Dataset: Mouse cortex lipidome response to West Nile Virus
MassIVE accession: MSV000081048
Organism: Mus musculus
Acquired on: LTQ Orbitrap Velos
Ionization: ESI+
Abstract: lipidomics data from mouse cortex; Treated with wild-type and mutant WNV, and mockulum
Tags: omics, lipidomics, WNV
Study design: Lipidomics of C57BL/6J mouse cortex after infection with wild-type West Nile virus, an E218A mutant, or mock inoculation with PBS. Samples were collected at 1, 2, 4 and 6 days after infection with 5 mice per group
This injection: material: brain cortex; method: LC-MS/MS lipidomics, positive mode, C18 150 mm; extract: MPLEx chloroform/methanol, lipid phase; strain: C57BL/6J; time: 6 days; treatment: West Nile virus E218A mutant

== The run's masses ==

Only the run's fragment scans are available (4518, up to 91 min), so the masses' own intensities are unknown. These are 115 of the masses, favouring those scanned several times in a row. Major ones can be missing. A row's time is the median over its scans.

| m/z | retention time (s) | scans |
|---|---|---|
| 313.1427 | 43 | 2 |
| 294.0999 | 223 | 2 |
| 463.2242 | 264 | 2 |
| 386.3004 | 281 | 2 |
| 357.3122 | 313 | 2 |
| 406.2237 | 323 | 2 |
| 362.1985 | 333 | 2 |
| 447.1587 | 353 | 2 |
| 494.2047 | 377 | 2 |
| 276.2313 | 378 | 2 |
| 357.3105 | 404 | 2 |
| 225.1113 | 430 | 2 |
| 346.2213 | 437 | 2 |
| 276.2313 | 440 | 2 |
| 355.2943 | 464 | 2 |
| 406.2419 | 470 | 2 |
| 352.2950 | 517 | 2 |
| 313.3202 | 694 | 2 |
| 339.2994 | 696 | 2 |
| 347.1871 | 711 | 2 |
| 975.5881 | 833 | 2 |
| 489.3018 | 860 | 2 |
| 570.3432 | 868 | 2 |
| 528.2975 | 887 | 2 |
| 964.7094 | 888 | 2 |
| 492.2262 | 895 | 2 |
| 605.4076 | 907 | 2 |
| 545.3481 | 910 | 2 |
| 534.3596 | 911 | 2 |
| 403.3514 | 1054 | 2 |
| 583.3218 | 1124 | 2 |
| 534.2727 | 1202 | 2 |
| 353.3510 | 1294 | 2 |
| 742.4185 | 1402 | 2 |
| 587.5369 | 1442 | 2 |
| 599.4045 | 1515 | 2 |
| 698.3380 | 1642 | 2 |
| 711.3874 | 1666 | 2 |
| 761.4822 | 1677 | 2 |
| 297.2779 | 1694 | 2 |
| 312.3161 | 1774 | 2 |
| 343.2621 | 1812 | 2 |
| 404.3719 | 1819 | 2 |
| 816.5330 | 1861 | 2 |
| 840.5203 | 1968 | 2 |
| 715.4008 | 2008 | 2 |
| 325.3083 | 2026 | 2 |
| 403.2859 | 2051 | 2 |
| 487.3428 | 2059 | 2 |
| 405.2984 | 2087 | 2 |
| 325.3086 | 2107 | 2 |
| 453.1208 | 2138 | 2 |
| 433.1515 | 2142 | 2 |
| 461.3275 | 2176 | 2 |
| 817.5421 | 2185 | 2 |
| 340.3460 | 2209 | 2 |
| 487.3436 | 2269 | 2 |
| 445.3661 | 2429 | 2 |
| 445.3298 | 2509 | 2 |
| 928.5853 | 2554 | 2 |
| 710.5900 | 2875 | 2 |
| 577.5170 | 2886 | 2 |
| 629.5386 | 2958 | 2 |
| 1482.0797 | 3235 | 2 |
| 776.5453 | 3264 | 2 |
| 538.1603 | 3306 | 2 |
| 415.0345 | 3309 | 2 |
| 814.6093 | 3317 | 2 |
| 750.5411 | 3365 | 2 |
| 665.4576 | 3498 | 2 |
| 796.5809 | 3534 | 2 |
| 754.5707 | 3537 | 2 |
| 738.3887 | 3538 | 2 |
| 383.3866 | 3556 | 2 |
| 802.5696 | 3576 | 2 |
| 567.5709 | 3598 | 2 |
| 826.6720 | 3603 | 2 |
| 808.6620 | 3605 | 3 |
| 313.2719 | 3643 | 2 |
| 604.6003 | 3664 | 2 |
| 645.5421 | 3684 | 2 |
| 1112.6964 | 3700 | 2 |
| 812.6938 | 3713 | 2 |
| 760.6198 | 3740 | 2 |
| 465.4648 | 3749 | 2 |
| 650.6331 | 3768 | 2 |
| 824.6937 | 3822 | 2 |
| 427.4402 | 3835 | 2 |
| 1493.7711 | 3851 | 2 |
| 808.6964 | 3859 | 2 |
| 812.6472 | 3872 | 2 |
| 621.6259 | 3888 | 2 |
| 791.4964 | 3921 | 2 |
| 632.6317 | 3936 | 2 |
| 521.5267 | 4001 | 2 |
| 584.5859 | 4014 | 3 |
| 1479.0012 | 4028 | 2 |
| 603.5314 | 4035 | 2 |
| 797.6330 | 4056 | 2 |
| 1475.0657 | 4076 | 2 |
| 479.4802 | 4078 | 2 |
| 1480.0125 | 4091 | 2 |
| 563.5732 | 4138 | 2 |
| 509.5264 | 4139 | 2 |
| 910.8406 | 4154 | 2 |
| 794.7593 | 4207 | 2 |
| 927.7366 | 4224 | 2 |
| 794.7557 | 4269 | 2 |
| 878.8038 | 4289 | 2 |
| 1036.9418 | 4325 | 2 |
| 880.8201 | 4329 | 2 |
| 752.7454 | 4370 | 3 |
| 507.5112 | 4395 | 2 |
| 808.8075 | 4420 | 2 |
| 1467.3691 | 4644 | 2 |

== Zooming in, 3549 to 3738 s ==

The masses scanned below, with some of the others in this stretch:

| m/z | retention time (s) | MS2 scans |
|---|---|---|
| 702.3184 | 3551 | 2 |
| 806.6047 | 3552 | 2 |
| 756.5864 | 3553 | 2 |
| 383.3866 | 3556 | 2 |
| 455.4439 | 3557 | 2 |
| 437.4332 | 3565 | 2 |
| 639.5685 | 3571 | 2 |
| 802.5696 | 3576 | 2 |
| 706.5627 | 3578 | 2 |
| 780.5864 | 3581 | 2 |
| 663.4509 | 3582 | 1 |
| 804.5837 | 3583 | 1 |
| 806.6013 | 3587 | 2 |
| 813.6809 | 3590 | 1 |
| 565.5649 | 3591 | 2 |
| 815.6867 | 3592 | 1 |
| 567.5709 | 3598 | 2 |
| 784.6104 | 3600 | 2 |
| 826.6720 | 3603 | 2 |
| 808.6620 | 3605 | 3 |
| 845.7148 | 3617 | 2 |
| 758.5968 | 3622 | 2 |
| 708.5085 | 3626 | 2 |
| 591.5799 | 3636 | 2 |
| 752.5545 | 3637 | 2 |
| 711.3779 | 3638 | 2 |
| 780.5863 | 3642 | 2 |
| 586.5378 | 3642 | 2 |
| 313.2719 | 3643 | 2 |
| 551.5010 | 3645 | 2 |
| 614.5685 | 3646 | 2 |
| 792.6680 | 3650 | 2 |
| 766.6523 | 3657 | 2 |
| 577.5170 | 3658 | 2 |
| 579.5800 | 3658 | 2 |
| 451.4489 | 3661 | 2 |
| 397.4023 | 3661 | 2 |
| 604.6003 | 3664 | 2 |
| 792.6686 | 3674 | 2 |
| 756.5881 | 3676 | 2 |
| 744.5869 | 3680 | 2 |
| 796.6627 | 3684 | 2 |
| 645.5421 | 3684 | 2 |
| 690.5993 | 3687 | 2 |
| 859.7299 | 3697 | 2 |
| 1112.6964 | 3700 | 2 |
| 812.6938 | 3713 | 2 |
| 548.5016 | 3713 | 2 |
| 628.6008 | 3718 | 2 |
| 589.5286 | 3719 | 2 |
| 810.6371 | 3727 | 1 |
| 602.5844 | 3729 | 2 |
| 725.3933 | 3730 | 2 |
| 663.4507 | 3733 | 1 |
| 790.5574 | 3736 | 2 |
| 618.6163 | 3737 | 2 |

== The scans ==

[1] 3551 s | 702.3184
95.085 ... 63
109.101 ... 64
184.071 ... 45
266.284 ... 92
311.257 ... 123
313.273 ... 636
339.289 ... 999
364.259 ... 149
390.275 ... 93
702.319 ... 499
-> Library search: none. Tentative formulas, best first: C31H54NNaO13P+ 0.22. Small ions: 109.101 C8H13+, 95.085 C7H11+.

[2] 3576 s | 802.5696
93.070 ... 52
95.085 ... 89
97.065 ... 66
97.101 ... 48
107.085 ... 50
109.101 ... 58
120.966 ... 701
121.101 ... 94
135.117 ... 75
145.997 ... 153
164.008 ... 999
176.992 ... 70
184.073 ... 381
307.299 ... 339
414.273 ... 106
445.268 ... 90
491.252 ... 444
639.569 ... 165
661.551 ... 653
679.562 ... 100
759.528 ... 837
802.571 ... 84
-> Best ion formula, uncertain: C45H82NNaO7P+. (p = 0.88). Class: Glycerophospholipids.
Peak formulas, by exact mass:
m/z 93.070 C7H9+
m/z 95.085 C7H11+
m/z 97.065 C6H9O+
m/z 97.101 C7H13+
m/z 107.085 C8H11+
m/z 109.101 C8H13+
m/z 121.101 C9H13+
m/z 135.117 C10H15+
m/z 145.997 C2H6NNaO3P+
m/z 164.008 C2H8NNaO4P+
m/z 176.992 C3H7NaO5P+
m/z 307.299 C21H39O+
m/z 414.273 C20H42NNaO4P+
m/z 445.268 C21H43NaO6P+
m/z 491.252 C25H41NaO6P+
m/z 661.551 C43H74NaO3+
m/z 759.528 C43H77NaO7P+ (C2H5N lost)
m/z 802.571 C45H82NNaO7P+ precursor

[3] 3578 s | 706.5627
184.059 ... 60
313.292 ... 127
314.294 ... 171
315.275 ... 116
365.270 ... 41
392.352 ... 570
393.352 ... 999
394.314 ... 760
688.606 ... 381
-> Best ion formula, uncertain: C39H79NO7P+. The selected precursor is its M+2 isotope peak. (p = 0.54)

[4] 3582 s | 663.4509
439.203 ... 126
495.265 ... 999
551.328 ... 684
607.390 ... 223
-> [M+H]+ of C42H63O4P, probably Tris(2,4-di-tert-butylphenyl)phosphate, CC(C)(C)c1ccc(OP(=O)(Oc2ccc(C(C)(C)C)cc2C(C)(C)C)Oc2ccc(C(C)(C)C)cc2C(C)(C)C)c(C(C)(C)C)c1. (p = 0.80). Class: Organic phosphoric acids and derivatives.
Peak formulas, by exact mass:
m/z 439.203 C26H32O4P+
m/z 495.265 C30H40O4P+
m/z 551.328 C34H48O4P+
m/z 607.390 C38H56O4P+ (C4H8 lost)
Ranked candidates for C42H63O4P [M+H]+:
Tris(2,4-di-tert-butylphenyl)phosphate, CC(C)(C)c1ccc(OP(=O)(Oc2ccc(C(C)(C)C)cc2C(C)(C)C)Oc2ccc(C(C)(C)C)cc2C(C)(C)C)c(C(C)(C)C)c1 (0.80)
tris(3,5-ditert-butylphenyl) phosphate, CC(C)(C)c1cc(OP(=O)(Oc2cc(C(C)(C)C)cc(C(C)(C)C)c2)Oc2cc(C(C)(C)C)cc(C(C)(C)C)c2)cc(C(C)(C)C)c1 (0.04)
something else (0.16)

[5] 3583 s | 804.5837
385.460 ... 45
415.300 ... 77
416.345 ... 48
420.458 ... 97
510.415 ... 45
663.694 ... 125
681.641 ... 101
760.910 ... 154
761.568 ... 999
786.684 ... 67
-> Best ion formula, uncertain: C47H83NO7P+. (p = 0.86). Class: Glycerophospholipids. This scan alone may not settle the call.
Peak formulas, by exact mass:
m/z 415.300 C30H39O+
m/z 420.458 C29H58N+
m/z 681.641 C46H83NO2+•
m/z 761.568 C45H80NO6P+•

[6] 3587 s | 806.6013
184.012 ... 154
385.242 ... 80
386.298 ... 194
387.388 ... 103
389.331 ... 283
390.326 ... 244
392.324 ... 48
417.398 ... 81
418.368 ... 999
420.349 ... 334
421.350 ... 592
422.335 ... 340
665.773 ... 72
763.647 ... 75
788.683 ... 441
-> Best ion formula, uncertain: C47H85NO7P+. This scan alone may not settle the call. (p = 0.78).
Peak formulas, by exact mass:
m/z 418.368 C27H48NO2+

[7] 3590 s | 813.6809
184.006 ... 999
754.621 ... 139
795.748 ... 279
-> Best ion formula, uncertain: C47H94N2O6P+. (p = 0.53)

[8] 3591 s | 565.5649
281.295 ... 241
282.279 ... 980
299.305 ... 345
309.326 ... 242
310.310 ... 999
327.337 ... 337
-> [M+H]+ of C36H72N2O2; probably N-[2-(hexadecanoylamino)ethyl]octadecanamide, CCCCCCCCCCCCCCCCCC(=O)NCCNC(=O)CCCCCCCCCCCCCCC or a near isomer. (p = 0.73). Class: Fatty Acyls.
Peak formulas, by exact mass:
m/z 281.295 C18H37N2+
m/z 282.279 C18H36NO+
m/z 299.305 C18H39N2O+
m/z 309.326 C20H41N2+
m/z 310.310 C20H40NO+
m/z 327.337 C20H43N2O+

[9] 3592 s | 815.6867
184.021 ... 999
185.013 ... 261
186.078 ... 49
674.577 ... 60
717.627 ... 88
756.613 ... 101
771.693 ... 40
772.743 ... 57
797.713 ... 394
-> Best ion formula, uncertain: C47H94N2O6P+. The selected precursor is its M+2 isotope peak.

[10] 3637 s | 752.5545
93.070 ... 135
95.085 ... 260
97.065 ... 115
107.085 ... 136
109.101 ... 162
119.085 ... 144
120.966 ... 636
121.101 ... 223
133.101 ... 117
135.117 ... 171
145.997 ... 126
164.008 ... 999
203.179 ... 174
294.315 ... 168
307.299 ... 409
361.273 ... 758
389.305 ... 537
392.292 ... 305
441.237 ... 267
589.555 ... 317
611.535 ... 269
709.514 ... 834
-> Composition C41H80NNaO7P+; not identified further. (p = 0.94). Class: Glycerophospholipids. This ion alone may not settle the call.
Peak formulas, by exact mass:
m/z 93.070 C7H9+
m/z 95.085 C7H11+
m/z 97.065 C6H9O+
m/z 107.085 C8H11+
m/z 109.101 C8H13+
m/z 119.085 C9H11+
m/z 121.101 C9H13+
m/z 133.101 C10H13+
m/z 135.117 C10H15+
m/z 145.997 C2H6NNaO3P+
m/z 164.008 C2H8NNaO4P+
m/z 203.179 C15H23+
m/z 294.315 C20H40N+
m/z 307.299 C21H39O+
m/z 361.273 C23H37O3+
m/z 389.305 C25H41O3+
m/z 441.237 C21H39NaO6P+
m/z 611.535 C39H72NaO3+
m/z 709.514 C39H75NaO7P+ (C2H5N lost)

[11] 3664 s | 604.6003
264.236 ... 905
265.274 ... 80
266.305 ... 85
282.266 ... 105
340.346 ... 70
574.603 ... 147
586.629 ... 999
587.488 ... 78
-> Best ion formula, uncertain: C40H78NO2+. This scan alone may not settle the call. Some main peaks are unassigned, so the spectrum may be mixed.

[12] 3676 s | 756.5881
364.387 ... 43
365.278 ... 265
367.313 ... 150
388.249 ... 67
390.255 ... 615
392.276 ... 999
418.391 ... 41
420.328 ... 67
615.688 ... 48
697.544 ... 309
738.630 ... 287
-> Best ion formula, uncertain: C43H83NO7P+.

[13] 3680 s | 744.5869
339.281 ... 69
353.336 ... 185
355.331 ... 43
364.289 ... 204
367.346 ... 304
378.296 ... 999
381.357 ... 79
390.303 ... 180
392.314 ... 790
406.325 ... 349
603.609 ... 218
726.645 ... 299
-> Best ion formula, uncertain: C42H83NO7P+. This scan alone may not settle the call.

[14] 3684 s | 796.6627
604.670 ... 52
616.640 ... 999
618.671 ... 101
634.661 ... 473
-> C47H90NO8+; most likely C47H89NO8 as [M+H]+. No structure assigned. (p = 0.91). Class: Sphingolipids. This scan alone may not settle the call.
Peak formulas, by exact mass:
m/z 616.640 C42H82NO+

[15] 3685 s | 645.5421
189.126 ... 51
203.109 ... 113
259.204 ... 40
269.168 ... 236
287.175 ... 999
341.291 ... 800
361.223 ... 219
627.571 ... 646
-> Best ion formula, uncertain: C41H73O5+. This scan alone may not settle the call. Some main peaks are unassigned, so the spectrum may be mixed.

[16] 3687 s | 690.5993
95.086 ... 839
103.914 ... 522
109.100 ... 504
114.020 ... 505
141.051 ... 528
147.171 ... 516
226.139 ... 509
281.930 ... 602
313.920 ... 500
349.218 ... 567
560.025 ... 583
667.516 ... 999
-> Best ion formula, uncertain: C43H80NO5+. This scan alone may not settle the call.

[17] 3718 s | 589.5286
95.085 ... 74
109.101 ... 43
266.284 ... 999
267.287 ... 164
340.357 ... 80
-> Best ion formula, uncertain: C37H69N2O3+. This ion alone may not settle the call. (p = 0.50).
Peak formulas, by exact mass:
m/z 95.085 C7H11+
m/z 109.101 C8H13+
m/z 266.284 C18H36N+
m/z 340.357 C22H46NO+

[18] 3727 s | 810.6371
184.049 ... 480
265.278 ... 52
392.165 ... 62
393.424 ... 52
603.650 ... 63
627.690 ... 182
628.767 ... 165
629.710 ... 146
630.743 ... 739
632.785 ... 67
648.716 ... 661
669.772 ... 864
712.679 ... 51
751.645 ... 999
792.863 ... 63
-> Best ion formula, uncertain: C47H89NO7P+. This scan alone may not settle the call.

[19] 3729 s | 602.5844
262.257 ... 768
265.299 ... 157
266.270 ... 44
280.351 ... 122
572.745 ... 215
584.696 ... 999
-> Best ion formula, uncertain: C40H76NO2+. Some main peaks are unassigned, so the spectrum may be mixed.

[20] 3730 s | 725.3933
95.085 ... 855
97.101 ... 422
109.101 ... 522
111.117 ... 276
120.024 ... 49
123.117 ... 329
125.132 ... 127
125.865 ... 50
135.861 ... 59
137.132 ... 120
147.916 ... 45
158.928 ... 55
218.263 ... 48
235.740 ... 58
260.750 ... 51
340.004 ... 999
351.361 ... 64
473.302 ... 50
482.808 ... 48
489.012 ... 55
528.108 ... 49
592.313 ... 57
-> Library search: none. No formula scored well. Small ions: 137.132 C10H17+, 125.132 C9H17+, 123.117 C9H15+, 111.117 C8H15+, 109.101 C8H13+, 97.101 C7H13+, 95.085 C7H11+.

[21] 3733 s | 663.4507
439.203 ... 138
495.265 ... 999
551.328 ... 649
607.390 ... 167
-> [M+H]+ of C42H63O4P, probably Tris(2,4-di-tert-butylphenyl)phosphate, CC(C)(C)c1ccc(OP(=O)(Oc2ccc(C(C)(C)C)cc2C(C)(C)C)Oc2ccc(C(C)(C)C)cc2C(C)(C)C)c(C(C)(C)C)c1. (p = 0.80). Class: Organic phosphoric acids and derivatives.
Peak formulas, by exact mass:
m/z 439.203 C26H32O4P+
m/z 495.265 C30H40O4P+
m/z 551.328 C34H48O4P+
m/z 607.390 C38H56O4P+ (C4H8 lost)
Ranked candidates for C42H63O4P [M+H]+:
Tris(2,4-di-tert-butylphenyl)phosphate, CC(C)(C)c1ccc(OP(=O)(Oc2ccc(C(C)(C)C)cc2C(C)(C)C)Oc2ccc(C(C)(C)C)cc2C(C)(C)C)c(C(C)(C)C)c1 (0.80)
tris(3,5-ditert-butylphenyl) phosphate, CC(C)(C)c1cc(OP(=O)(Oc2cc(C(C)(C)C)cc(C(C)(C)C)c2)Oc2cc(C(C)(C)C)cc(C(C)(C)C)c2)cc(C(C)(C)C)c1 (0.04)
something else (0.16)

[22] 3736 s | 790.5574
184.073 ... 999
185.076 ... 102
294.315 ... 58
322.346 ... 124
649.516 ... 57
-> C42H81NO10P+; most likely C42H80NO10P as [M+H]+. No structure assigned. (p = 0.92). Class: Glycerophospholipids.
Peak formulas, by exact mass:
m/z 184.073 C5H15NO4P+
m/z 294.315 C20H40N+
m/z 322.346 C22H44N+
m/z 649.516 C36H74O7P+

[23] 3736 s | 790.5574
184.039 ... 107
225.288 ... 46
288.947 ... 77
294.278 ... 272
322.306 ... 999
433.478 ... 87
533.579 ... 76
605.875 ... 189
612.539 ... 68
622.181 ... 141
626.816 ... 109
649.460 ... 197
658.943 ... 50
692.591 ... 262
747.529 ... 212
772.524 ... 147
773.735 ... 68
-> Composition C42H81NO10P+; not identified further. This scan alone may not settle the call.

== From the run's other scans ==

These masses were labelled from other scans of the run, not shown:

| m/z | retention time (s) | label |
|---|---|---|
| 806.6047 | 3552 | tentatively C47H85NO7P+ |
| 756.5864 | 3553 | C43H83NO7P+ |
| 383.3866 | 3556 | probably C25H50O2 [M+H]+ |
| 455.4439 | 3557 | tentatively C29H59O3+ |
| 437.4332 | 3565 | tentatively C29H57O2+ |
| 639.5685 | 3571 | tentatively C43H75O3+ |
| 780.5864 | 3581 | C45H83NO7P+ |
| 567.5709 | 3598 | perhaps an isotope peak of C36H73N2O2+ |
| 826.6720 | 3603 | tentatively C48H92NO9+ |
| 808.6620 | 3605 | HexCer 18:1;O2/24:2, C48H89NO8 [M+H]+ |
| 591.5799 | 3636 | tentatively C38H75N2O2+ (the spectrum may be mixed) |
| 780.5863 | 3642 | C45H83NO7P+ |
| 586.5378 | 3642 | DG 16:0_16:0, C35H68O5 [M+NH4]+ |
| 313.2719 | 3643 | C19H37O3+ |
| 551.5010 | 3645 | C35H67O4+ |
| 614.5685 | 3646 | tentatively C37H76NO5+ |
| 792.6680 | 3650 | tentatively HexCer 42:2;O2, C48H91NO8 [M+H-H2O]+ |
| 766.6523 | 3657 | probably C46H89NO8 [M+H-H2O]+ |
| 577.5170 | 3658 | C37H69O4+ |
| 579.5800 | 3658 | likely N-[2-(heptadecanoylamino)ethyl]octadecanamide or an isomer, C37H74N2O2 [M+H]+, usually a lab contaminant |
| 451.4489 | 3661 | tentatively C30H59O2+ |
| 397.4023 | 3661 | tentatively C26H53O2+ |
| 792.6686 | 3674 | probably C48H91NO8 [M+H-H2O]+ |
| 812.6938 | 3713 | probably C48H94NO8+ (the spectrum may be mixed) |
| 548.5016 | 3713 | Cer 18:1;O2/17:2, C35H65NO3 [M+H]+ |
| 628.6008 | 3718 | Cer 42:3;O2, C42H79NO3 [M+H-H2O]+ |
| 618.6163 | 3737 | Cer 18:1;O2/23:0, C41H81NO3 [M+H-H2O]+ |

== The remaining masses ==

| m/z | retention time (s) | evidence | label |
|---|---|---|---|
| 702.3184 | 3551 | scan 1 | unlabelled |
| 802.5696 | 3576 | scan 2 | tentatively C45H82NNaO7P+ |
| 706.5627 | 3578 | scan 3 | perhaps an isotope peak of C39H79NO7P+ |
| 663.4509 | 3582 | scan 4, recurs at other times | likely Tris(2,4-di-tert-butylphenyl)phosphate, C42H63O4P [M+H]+, usually a lab contaminant (perhaps background, or a peak's tail) |
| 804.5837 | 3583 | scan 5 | tentatively C47H83NO7P+ |
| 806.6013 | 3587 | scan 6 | tentatively C47H85NO7P+ |
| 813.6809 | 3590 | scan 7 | tentatively C47H94N2O6P+ |
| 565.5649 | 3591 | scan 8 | likely N-[2-(hexadecanoylamino)ethyl]octadecanamide or an isomer, C36H72N2O2 [M+H]+, usually a lab contaminant |
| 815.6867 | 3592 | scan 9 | perhaps an isotope peak of C47H94N2O6P+ |
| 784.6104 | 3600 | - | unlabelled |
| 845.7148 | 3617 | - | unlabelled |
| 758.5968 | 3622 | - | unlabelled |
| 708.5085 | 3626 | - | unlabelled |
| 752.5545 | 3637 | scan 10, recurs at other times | probably C41H80NNaO7P+ (perhaps background, or a peak's tail) |
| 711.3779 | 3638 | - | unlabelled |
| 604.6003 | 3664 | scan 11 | tentatively C40H78NO2+ (the spectrum may be mixed) |
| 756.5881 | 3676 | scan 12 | tentatively C43H83NO7P+ |
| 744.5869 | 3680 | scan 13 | tentatively C42H83NO7P+ |
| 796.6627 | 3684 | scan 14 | probably C47H89NO8 [M+H]+ |
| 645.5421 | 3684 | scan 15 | tentatively C41H73O5+ (the spectrum may be mixed) |
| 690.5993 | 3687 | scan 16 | tentatively C43H80NO5+ |
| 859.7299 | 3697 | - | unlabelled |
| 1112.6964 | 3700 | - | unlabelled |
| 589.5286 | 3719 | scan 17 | tentatively C37H69N2O3+ |
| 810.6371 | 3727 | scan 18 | tentatively C47H89NO7P+ |
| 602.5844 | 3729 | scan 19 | tentatively C40H76NO2+ (the spectrum may be mixed) |
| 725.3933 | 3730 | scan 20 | unlabelled |
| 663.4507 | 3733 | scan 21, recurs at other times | likely Tris(2,4-di-tert-butylphenyl)phosphate, C42H63O4P [M+H]+, usually a lab contaminant (perhaps background, or a peak's tail) |
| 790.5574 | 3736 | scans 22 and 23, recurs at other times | probably C42H80NO10P [M+H]+ (perhaps background, or a peak's tail) |